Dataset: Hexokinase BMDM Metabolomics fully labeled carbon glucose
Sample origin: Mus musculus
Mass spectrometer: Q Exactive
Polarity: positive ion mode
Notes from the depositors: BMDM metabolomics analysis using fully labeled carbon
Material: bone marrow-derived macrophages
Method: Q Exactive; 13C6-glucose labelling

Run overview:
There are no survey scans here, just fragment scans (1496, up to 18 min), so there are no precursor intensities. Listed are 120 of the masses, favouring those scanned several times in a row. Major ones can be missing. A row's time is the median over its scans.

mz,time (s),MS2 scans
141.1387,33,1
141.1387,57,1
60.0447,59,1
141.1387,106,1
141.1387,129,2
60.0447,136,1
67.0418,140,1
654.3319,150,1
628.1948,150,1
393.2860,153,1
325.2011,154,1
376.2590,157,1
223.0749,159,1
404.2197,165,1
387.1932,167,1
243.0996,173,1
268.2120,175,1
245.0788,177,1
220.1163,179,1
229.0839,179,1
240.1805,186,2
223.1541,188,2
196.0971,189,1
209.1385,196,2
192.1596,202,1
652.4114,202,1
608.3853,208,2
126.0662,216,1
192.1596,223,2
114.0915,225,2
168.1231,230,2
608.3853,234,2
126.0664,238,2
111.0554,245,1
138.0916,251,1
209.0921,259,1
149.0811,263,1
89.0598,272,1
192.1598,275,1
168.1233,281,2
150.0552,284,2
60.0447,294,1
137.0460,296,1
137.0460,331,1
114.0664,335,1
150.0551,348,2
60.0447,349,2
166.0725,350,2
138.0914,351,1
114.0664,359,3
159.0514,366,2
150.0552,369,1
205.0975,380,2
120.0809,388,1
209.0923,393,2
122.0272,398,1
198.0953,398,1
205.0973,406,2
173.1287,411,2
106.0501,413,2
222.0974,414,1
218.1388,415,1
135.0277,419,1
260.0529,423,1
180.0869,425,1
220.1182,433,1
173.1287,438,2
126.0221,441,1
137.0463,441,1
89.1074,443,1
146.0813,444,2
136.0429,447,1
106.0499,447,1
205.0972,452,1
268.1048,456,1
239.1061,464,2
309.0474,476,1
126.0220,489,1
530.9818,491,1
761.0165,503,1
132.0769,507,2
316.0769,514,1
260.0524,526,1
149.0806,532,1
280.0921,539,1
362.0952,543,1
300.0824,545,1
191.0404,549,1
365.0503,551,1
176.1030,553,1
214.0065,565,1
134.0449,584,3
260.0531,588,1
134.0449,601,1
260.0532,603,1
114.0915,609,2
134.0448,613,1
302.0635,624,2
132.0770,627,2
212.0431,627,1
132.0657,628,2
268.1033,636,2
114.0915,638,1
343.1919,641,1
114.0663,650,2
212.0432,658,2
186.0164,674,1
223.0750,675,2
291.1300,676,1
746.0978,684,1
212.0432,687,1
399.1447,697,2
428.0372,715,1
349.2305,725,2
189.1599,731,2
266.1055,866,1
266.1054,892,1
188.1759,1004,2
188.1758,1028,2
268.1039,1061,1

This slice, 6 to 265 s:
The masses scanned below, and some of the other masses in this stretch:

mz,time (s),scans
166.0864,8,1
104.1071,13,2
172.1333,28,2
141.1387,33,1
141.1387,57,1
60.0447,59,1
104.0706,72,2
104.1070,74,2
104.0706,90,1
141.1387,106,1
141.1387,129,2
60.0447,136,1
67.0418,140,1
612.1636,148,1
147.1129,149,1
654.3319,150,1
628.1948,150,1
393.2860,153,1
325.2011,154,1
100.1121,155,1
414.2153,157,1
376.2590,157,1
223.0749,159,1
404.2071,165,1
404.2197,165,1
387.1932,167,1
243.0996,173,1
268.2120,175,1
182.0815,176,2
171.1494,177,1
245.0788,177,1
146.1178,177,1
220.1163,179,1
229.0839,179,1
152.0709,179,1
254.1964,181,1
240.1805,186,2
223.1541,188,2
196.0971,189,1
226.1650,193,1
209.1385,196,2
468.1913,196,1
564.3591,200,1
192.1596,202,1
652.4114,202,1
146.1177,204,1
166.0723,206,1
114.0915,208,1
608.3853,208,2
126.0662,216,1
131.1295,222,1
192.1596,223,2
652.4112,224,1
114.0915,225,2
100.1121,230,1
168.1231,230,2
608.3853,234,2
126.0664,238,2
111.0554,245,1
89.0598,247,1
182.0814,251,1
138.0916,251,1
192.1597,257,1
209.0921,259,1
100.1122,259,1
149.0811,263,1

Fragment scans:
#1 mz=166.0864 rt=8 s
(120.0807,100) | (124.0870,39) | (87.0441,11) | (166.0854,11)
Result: Ion C9H12NO2+, likely [M+H]+ of C9H11NO2; structure open. Confidence 0.98.
Peak formulas, by exact mass:
  87.0441: C4H7O2+
  120.0807: C8H10N+
  166.0854: precursor
Ranked candidates for C9H11NO2 [M+H]+:
  0.11 Phenylalanine, NC(Cc1ccccc1)C(=O)O
  0.89 something else

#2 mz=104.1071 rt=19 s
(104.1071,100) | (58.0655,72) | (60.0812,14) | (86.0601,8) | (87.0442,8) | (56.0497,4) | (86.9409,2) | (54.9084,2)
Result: Composition C5H14NO+; not identified further. Confidence 1.00. Class: Organonitrogen compounds.
Peak formulas, by exact mass:
  56.0497: C3H6N+
  58.0655: C3H8N+
  60.0812: C3H10N+
  104.1071: precursor

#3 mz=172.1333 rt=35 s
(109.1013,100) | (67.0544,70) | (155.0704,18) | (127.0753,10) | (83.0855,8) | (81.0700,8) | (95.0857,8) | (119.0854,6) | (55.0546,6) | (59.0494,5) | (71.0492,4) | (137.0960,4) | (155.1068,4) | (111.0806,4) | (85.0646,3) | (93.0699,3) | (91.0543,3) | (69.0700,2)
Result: Composition C9H18NO2+; not identified further. Confidence 1.00.
Peak formulas, by exact mass:
  55.0546: C4H7+
  59.0494: C3H7O+
  67.0544: C5H7+
  71.0492: C4H7O+
  81.0700: C6H9+
  83.0855: C6H11+
  95.0857: C7H11+
  109.1013: C8H13+
  119.0854: C9H11+
  127.0753: C7H11O2+
  137.0960: C9H13O+
  155.1068: C9H15O2+

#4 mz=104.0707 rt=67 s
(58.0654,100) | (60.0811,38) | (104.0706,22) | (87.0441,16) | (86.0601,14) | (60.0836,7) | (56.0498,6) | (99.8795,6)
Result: Composition C4H10NO2+; not identified further. Confidence 1.00.
Peak formulas, by exact mass:
  56.0498: C3H6N+
  58.0654: C3H8N+
  60.0811: C3H10N+
  86.0601: C4H8NO+
  87.0441: C4H7O2+
  104.0706: precursor

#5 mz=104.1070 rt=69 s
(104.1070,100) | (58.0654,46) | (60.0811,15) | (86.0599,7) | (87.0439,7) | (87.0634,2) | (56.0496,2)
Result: Composition C5H14NO+; not identified further. Confidence 1.00. Class: Organonitrogen compounds.
Peak formulas, by exact mass:
  56.0496: C3H6N+
  58.0654: C3H8N+
  60.0811: C3H10N+
  104.1070: precursor

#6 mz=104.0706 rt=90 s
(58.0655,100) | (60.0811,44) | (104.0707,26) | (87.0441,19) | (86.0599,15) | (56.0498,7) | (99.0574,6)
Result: Composition C4H10NO2+; not identified further. Confidence 1.00.
Peak formulas, by exact mass:
  56.0498: C3H6N+
  58.0655: C3H8N+
  60.0811: C3H10N+
  86.0599: C4H8NO+
  87.0441: C4H7O2+
  104.0707: precursor

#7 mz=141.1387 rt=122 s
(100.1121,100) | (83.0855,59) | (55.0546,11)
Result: Ion formula probably C8H17N2+. Confidence 0.79.
Peak formulas, by exact mass:
  55.0546: C4H7+
  83.0855: C6H11+
  100.1121: C6H14N+

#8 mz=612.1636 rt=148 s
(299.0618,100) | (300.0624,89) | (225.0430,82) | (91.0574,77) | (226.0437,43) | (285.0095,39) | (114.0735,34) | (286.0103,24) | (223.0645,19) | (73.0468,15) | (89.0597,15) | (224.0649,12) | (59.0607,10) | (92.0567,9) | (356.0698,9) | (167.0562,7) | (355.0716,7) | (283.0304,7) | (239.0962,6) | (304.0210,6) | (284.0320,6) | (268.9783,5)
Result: Likely siloxane background ion. Confidence 0.95.

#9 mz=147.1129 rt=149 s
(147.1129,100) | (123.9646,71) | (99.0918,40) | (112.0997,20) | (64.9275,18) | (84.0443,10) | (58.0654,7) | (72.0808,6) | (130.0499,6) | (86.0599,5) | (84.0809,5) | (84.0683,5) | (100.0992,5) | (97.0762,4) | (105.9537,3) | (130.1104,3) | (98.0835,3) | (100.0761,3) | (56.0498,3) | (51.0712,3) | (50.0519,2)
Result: Composition C6H15N2O2+; not identified further.

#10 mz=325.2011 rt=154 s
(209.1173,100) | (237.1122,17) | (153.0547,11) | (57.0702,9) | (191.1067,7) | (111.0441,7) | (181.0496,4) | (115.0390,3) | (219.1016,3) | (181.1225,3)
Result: Ion formula probably C18H29O5+. Confidence 0.84.
Peak formulas, by exact mass:
  57.0702: C4H9+
  111.0441: C6H7O2+
  153.0547: C8H9O3+
  181.0496: C9H9O4+
  191.1067: C12H15O2+
  209.1173: C12H17O3+
  237.1122: C13H17O4+

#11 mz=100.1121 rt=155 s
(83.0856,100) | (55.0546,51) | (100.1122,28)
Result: Composition C6H14N+; not identified further. Confidence 1.00. Class: Organonitrogen compounds.
Peak formulas, by exact mass:
  55.0546: C4H7+
  83.0856: C6H11+
  100.1122: precursor

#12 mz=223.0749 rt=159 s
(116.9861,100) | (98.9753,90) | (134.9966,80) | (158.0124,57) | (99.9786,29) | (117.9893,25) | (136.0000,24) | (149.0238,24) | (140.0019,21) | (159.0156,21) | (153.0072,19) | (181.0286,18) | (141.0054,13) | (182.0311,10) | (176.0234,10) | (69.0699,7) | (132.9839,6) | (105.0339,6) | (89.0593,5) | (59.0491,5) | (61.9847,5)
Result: Neutral losses: C3H6 to 181.0286. Low-mass fragments fit 89.0593 C4H9O2+, 69.0699 C5H9+, 59.0491 C3H7O+. No formula scored well. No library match.

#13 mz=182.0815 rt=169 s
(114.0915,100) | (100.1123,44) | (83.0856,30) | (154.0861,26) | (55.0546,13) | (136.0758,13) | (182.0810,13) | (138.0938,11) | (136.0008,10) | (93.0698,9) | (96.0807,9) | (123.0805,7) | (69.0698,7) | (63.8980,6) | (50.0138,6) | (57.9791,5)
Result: Composition C9H12NO3+; not identified further. Confidence 0.95.
Peak formulas, by exact mass:
  55.0546: C4H7+
  69.0698: C5H9+
  83.0856: C6H11+
  93.0698: C7H9+
  96.0807: C6H10N+
  123.0805: C8H11O+
  136.0758: C8H10NO+
  154.0861: C8H12NO2+
  182.0810: precursor

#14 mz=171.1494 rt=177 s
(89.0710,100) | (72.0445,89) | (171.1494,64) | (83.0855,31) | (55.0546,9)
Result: Ion C9H19N2O+, likely [M+H]+ of C9H18N2O; structure open. Confidence 0.91.
Peak formulas, by exact mass:
  55.0546: C4H7+
  72.0445: C3H6NO+
  83.0855: C6H11+
  89.0710: C3H9N2O+
  171.1494: precursor
Ranked candidates for C9H18N2O [M+H]+:
  0.14 3-Cyclohexyl-1,1-dimethylurea, CN(C)C(=O)NC1CCCCC1
  0.86 something else

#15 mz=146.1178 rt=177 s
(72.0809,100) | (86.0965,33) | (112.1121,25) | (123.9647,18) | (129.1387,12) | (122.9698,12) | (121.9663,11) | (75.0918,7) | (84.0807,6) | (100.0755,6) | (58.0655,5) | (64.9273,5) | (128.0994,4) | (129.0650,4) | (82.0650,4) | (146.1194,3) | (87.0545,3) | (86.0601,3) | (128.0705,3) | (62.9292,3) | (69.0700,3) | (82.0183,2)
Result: Composition C7H16NO2+; not identified further. Confidence 1.00. Class: Carboxylic acids and derivatives.
Peak formulas, by exact mass:
  58.0655: C3H8N+
  72.0809: C4H10N+
  84.0807: C5H10N+
  86.0965: C5H12N+
  100.0755: C5H10NO+

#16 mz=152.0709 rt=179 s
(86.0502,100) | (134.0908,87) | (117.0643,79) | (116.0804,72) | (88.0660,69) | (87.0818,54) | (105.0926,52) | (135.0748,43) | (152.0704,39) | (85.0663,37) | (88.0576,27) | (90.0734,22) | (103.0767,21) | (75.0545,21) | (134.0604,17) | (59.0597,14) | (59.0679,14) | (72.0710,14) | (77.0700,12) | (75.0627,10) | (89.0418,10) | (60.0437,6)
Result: Ion formula probably C8H10NO2+. Some main peaks are unassigned, so the spectrum may be mixed.

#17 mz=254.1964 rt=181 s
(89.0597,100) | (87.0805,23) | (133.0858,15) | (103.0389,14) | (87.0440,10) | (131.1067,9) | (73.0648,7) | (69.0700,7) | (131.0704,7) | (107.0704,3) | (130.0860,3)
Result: [M+NH4]+ of C11H24O5, probably 2-[2-[2-(2-propoxyethoxy)ethoxy]ethoxy]ethanol, CCCOCCOCCOCCOCCO. Confidence 0.72.
Peak formulas, by exact mass:
  69.0700: C5H9+
  73.0648: C4H9O+
  87.0440: C4H7O2+
  87.0805: C5H11O+
  89.0597: C4H9O2+
  103.0389: C4H7O3+
  131.0704: C6H11O3+
  131.1067: C7H15O2+
  133.0858: C6H13O3+
Ranked candidates for C11H24O5 [M+NH4]+:
  0.72 2-[2-[2-(2-propoxyethoxy)ethoxy]ethoxy]ethanol, CCCOCCOCCOCCOCCO
  0.28 something else

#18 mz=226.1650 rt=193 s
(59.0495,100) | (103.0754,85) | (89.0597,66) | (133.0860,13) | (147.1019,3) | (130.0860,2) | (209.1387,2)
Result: [M+NH4]+ of C9H20O5, probably COCCOCCOCCOCCO. Confidence 0.81. Class: Organooxygen compounds.
Peak formulas, by exact mass:
  59.0495: C3H7O+
  89.0597: C4H9O2+
  103.0754: C5H11O2+
  133.0860: C6H13O3+
Ranked candidates for C9H20O5 [M+NH4]+:
  0.81 COCCOCCOCCOCCO
  0.19 something else

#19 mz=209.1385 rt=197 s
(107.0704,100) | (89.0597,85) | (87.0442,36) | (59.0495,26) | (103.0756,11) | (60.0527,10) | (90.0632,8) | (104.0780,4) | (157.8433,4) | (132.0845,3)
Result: Comes out with scan 18, and the two masses fit one molecule, C9H20O5, as [M+NH4]+ there and [M+H]+ here. The ion is then C9H21O5+.
Peak formulas, by exact mass:
  59.0495: C3H7O+
  87.0442: C4H7O2+
  89.0597: C4H9O2+
  103.0756: C5H11O2+
  107.0704: C4H11O3+
Ranked candidates for C9H20O5 [M+H]+:
  0.43 COCCOCCOCCOCCO
  0.03 3-[2-[2-(2-hydroxyethoxy)ethoxy]ethoxy]propan-1-ol, OCCCOCCOCCOCCO (in silico)
  0.54 something else

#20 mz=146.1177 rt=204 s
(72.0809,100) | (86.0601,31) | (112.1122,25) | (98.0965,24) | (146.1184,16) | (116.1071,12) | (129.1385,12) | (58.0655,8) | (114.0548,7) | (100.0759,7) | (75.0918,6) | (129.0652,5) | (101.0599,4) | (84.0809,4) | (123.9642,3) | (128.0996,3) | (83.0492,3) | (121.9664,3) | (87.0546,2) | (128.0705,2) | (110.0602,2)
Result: Composition C7H16NO2+; not identified further. Confidence 0.99.
Peak formulas, by exact mass:
  58.0655: C3H8N+
  72.0809: C4H10N+
  86.0601: C4H8NO+
  98.0965: C6H12N+
  100.0759: C5H10NO+
  101.0599: C5H9O2+
  116.1071: C6H14NO+
  146.1184: precursor

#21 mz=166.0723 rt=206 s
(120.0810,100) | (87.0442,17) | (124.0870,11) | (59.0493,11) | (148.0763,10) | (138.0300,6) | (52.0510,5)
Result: Ion formula probably C6H8N5O+. Some main peaks are unassigned, so the spectrum may be mixed.

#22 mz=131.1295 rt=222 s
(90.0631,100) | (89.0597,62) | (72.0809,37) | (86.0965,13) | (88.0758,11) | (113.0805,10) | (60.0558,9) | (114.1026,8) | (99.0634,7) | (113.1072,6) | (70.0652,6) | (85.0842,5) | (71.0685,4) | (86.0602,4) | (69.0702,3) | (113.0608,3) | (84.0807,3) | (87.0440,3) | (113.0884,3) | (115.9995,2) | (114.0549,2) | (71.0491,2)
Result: Composition C5H15N4+; not identified further.

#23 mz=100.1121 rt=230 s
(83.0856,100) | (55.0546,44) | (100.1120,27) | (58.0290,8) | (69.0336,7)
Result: Neutral formula C6H13N ([M+H]+); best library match Cyclohexylamine, SMILES NC1CCCCC1.
Peak formulas, by exact mass:
  55.0546: C4H7+
  83.0856: C6H11+
  100.1120: precursor

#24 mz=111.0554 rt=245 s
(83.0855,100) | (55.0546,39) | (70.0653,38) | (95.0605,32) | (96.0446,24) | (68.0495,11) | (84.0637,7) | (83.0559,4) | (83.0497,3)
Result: Ion C5H7N2O+, likely [M+H]+ of C5H6N2O; structure open. Some main peaks are unassigned, so the spectrum may be mixed.

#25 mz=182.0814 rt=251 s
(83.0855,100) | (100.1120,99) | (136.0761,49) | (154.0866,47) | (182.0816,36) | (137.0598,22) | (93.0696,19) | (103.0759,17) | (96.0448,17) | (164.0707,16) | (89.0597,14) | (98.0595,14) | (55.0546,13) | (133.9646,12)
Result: Composition C9H12NO3+; not identified further. Confidence 1.00.
Peak formulas, by exact mass:
  55.0546: C4H7+
  83.0855: C6H11+
  89.0597: C4H9O2+
  93.0696: C7H9+
  96.0448: C5H6NO+
  98.0595: C5H8NO+
  136.0761: C8H10NO+
  137.0598: C8H9O2+
  154.0866: C8H12NO2+
  164.0707: C9H10NO2+
  182.0816: precursor
Ranked candidates for C9H11NO3 [M+H]+:
  0.13 Tyrosine, NC(Cc1ccc(O)cc1)C(=O)O
  0.05 CC12C(=O)N=C(O)C1C1CCC2O1
  0.82 something else

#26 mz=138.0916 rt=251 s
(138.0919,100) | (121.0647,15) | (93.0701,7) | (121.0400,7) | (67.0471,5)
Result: Composition C8H12NO+; not identified further. Confidence 1.00.
Peak formulas, by exact mass:
  93.0701: C7H9+
  121.0647: C8H9O+
  138.0919: precursor

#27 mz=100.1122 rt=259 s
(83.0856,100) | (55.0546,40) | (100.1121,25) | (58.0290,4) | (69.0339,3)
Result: Composition C6H14N+; not identified further. Confidence 1.00. Class: Organonitrogen compounds.
Peak formulas, by exact mass:
  55.0546: C4H7+
  83.0856: C6H11+
  100.1121: precursor

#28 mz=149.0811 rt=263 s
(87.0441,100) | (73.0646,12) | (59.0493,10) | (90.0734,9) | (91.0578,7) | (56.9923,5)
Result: Ion C6H13O4+, likely [M+H]+ of C6H12O4; structure open. Confidence 0.99.
Peak formulas, by exact mass:
  59.0493: C3H7O+
  73.0646: C4H9O+
  87.0441: C4H7O2+

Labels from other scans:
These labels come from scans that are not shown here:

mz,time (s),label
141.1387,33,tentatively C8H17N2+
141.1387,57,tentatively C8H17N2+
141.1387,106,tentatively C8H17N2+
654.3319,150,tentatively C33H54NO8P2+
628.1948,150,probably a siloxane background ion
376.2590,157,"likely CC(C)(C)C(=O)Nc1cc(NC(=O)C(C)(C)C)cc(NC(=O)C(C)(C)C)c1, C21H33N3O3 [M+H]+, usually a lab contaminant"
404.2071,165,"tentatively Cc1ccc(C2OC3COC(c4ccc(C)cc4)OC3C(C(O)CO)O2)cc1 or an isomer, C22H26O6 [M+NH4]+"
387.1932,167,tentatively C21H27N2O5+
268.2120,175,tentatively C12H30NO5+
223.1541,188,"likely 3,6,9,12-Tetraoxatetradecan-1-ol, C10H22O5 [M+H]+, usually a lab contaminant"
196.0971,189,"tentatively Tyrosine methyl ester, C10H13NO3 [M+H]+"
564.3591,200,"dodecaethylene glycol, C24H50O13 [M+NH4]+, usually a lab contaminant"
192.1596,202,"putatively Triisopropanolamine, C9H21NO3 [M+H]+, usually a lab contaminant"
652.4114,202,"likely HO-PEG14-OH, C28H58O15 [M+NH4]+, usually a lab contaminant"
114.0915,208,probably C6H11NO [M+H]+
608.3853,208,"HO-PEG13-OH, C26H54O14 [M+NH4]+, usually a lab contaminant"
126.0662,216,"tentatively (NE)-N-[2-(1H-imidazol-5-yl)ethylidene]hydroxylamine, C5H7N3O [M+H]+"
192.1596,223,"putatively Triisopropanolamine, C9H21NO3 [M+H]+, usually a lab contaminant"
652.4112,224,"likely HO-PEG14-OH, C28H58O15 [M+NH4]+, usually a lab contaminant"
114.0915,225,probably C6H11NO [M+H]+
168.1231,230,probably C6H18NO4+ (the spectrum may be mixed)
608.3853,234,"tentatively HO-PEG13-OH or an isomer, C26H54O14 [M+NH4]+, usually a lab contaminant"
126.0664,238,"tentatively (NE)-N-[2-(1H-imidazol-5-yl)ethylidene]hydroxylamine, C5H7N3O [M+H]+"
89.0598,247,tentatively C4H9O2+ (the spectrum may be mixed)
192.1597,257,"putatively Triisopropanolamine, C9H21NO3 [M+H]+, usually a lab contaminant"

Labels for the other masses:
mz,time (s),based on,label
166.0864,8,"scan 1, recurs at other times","probably C9H11NO2 [M+H]+ (perhaps background, or a peak's tail)"
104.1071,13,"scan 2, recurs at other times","C5H14NO+ (perhaps background, or a peak's tail)"
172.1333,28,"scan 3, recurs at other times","C9H18NO2+ (perhaps background, or a peak's tail)"
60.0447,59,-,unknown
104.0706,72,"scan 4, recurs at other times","C4H10NO2+ (perhaps background, or a peak's tail)"
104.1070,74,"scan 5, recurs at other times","C5H14NO+ (perhaps background, or a peak's tail)"
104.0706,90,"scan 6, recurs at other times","C4H10NO2+ (perhaps background, or a peak's tail)"
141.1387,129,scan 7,tentatively C8H17N2+
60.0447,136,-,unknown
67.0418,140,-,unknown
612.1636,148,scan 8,probably a siloxane background ion
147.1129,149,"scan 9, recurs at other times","probably C6H15N2O2+ (perhaps background, or a peak's tail)"
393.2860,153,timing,"probably [M+NH4]+ of the molecule that gives 376.2590 (C21H33N3O3), usually a lab contaminant"
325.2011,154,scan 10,tentatively C18H29O5+
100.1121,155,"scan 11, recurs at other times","C6H14N+ (perhaps background, or a peak's tail)"
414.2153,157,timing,"probably [M+K]+ of the molecule that gives 376.2590 (C21H33N3O3), usually a lab contaminant"
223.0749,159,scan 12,unknown
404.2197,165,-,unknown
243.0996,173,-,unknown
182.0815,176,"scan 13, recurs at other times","C9H12NO3+ (perhaps background, or a peak's tail)"
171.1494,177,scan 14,probably C9H18N2O [M+H]+
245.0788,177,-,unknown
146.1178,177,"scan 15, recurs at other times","C7H16NO2+ (perhaps background, or a peak's tail)"
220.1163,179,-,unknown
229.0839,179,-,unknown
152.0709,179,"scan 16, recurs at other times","tentatively C8H10NO2+ (the spectrum may be mixed) (perhaps background, or a peak's tail)"
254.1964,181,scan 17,"likely 2-[2-[2-(2-propoxyethoxy)ethoxy]ethoxy]ethanol, C11H24O5 [M+NH4]+, usually a lab contaminant"
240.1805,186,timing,"probably [M+NH4]+ of the molecule that gives 223.1541 (likely 3,6,9,12-Tetraoxatetradecan-1-ol), usually a lab contaminant"
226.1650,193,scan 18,"likely COCCOCCOCCOCCO, C9H20O5 [M+NH4]+, usually a lab contaminant"
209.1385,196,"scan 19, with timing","probably [M+H]+ of the molecule that gives 226.1650 (likely COCCOCCOCCOCCO), usually a lab contaminant"
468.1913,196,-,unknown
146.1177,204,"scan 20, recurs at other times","C7H16NO2+ (perhaps background, or a peak's tail)"
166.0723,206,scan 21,tentatively C6H8N5O+ (the spectrum may be mixed)
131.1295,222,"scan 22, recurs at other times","probably C5H15N4+ (perhaps background, or a peak's tail)"
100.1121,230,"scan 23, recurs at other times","putatively Cyclohexylamine, C6H13N [M+H]+, usually a lab contaminant (perhaps background, or a peak's tail)"
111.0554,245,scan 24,probably C5H6N2O [M+H]+ (the spectrum may be mixed)
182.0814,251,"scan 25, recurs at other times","C9H12NO3+ (perhaps background, or a peak's tail)"
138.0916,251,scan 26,C8H12NO+
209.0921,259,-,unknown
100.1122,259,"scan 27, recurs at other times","C6H14N+ (perhaps background, or a peak's tail)"
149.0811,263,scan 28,probably C6H12O4 [M+H]+

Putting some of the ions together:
- At 157 s, 3 masses probably come from one molecule, likely CC(C)(C)C(=O)Nc1cc(NC(=O)C(C)(C)C)cc(NC(=O)C(C)(C)C)c1 (C21H33N3O3), usually a lab contaminant: 376.2590 [M+H]+, 393.2860 [M+NH4]+ and 414.2153 [M+K]+.
- At 188 s, 2 masses probably come from one molecule, likely 3,6,9,12-Tetraoxatetradecan-1-ol (C10H22O5), usually a lab contaminant: 223.1541 [M+H]+ and 240.1805 [M+NH4]+.
- At 193 s, 2 masses probably come from one molecule, likely COCCOCCOCCOCCO (C9H20O5), usually a lab contaminant: 226.1650 [M+NH4]+ and 209.1385 [M+H]+.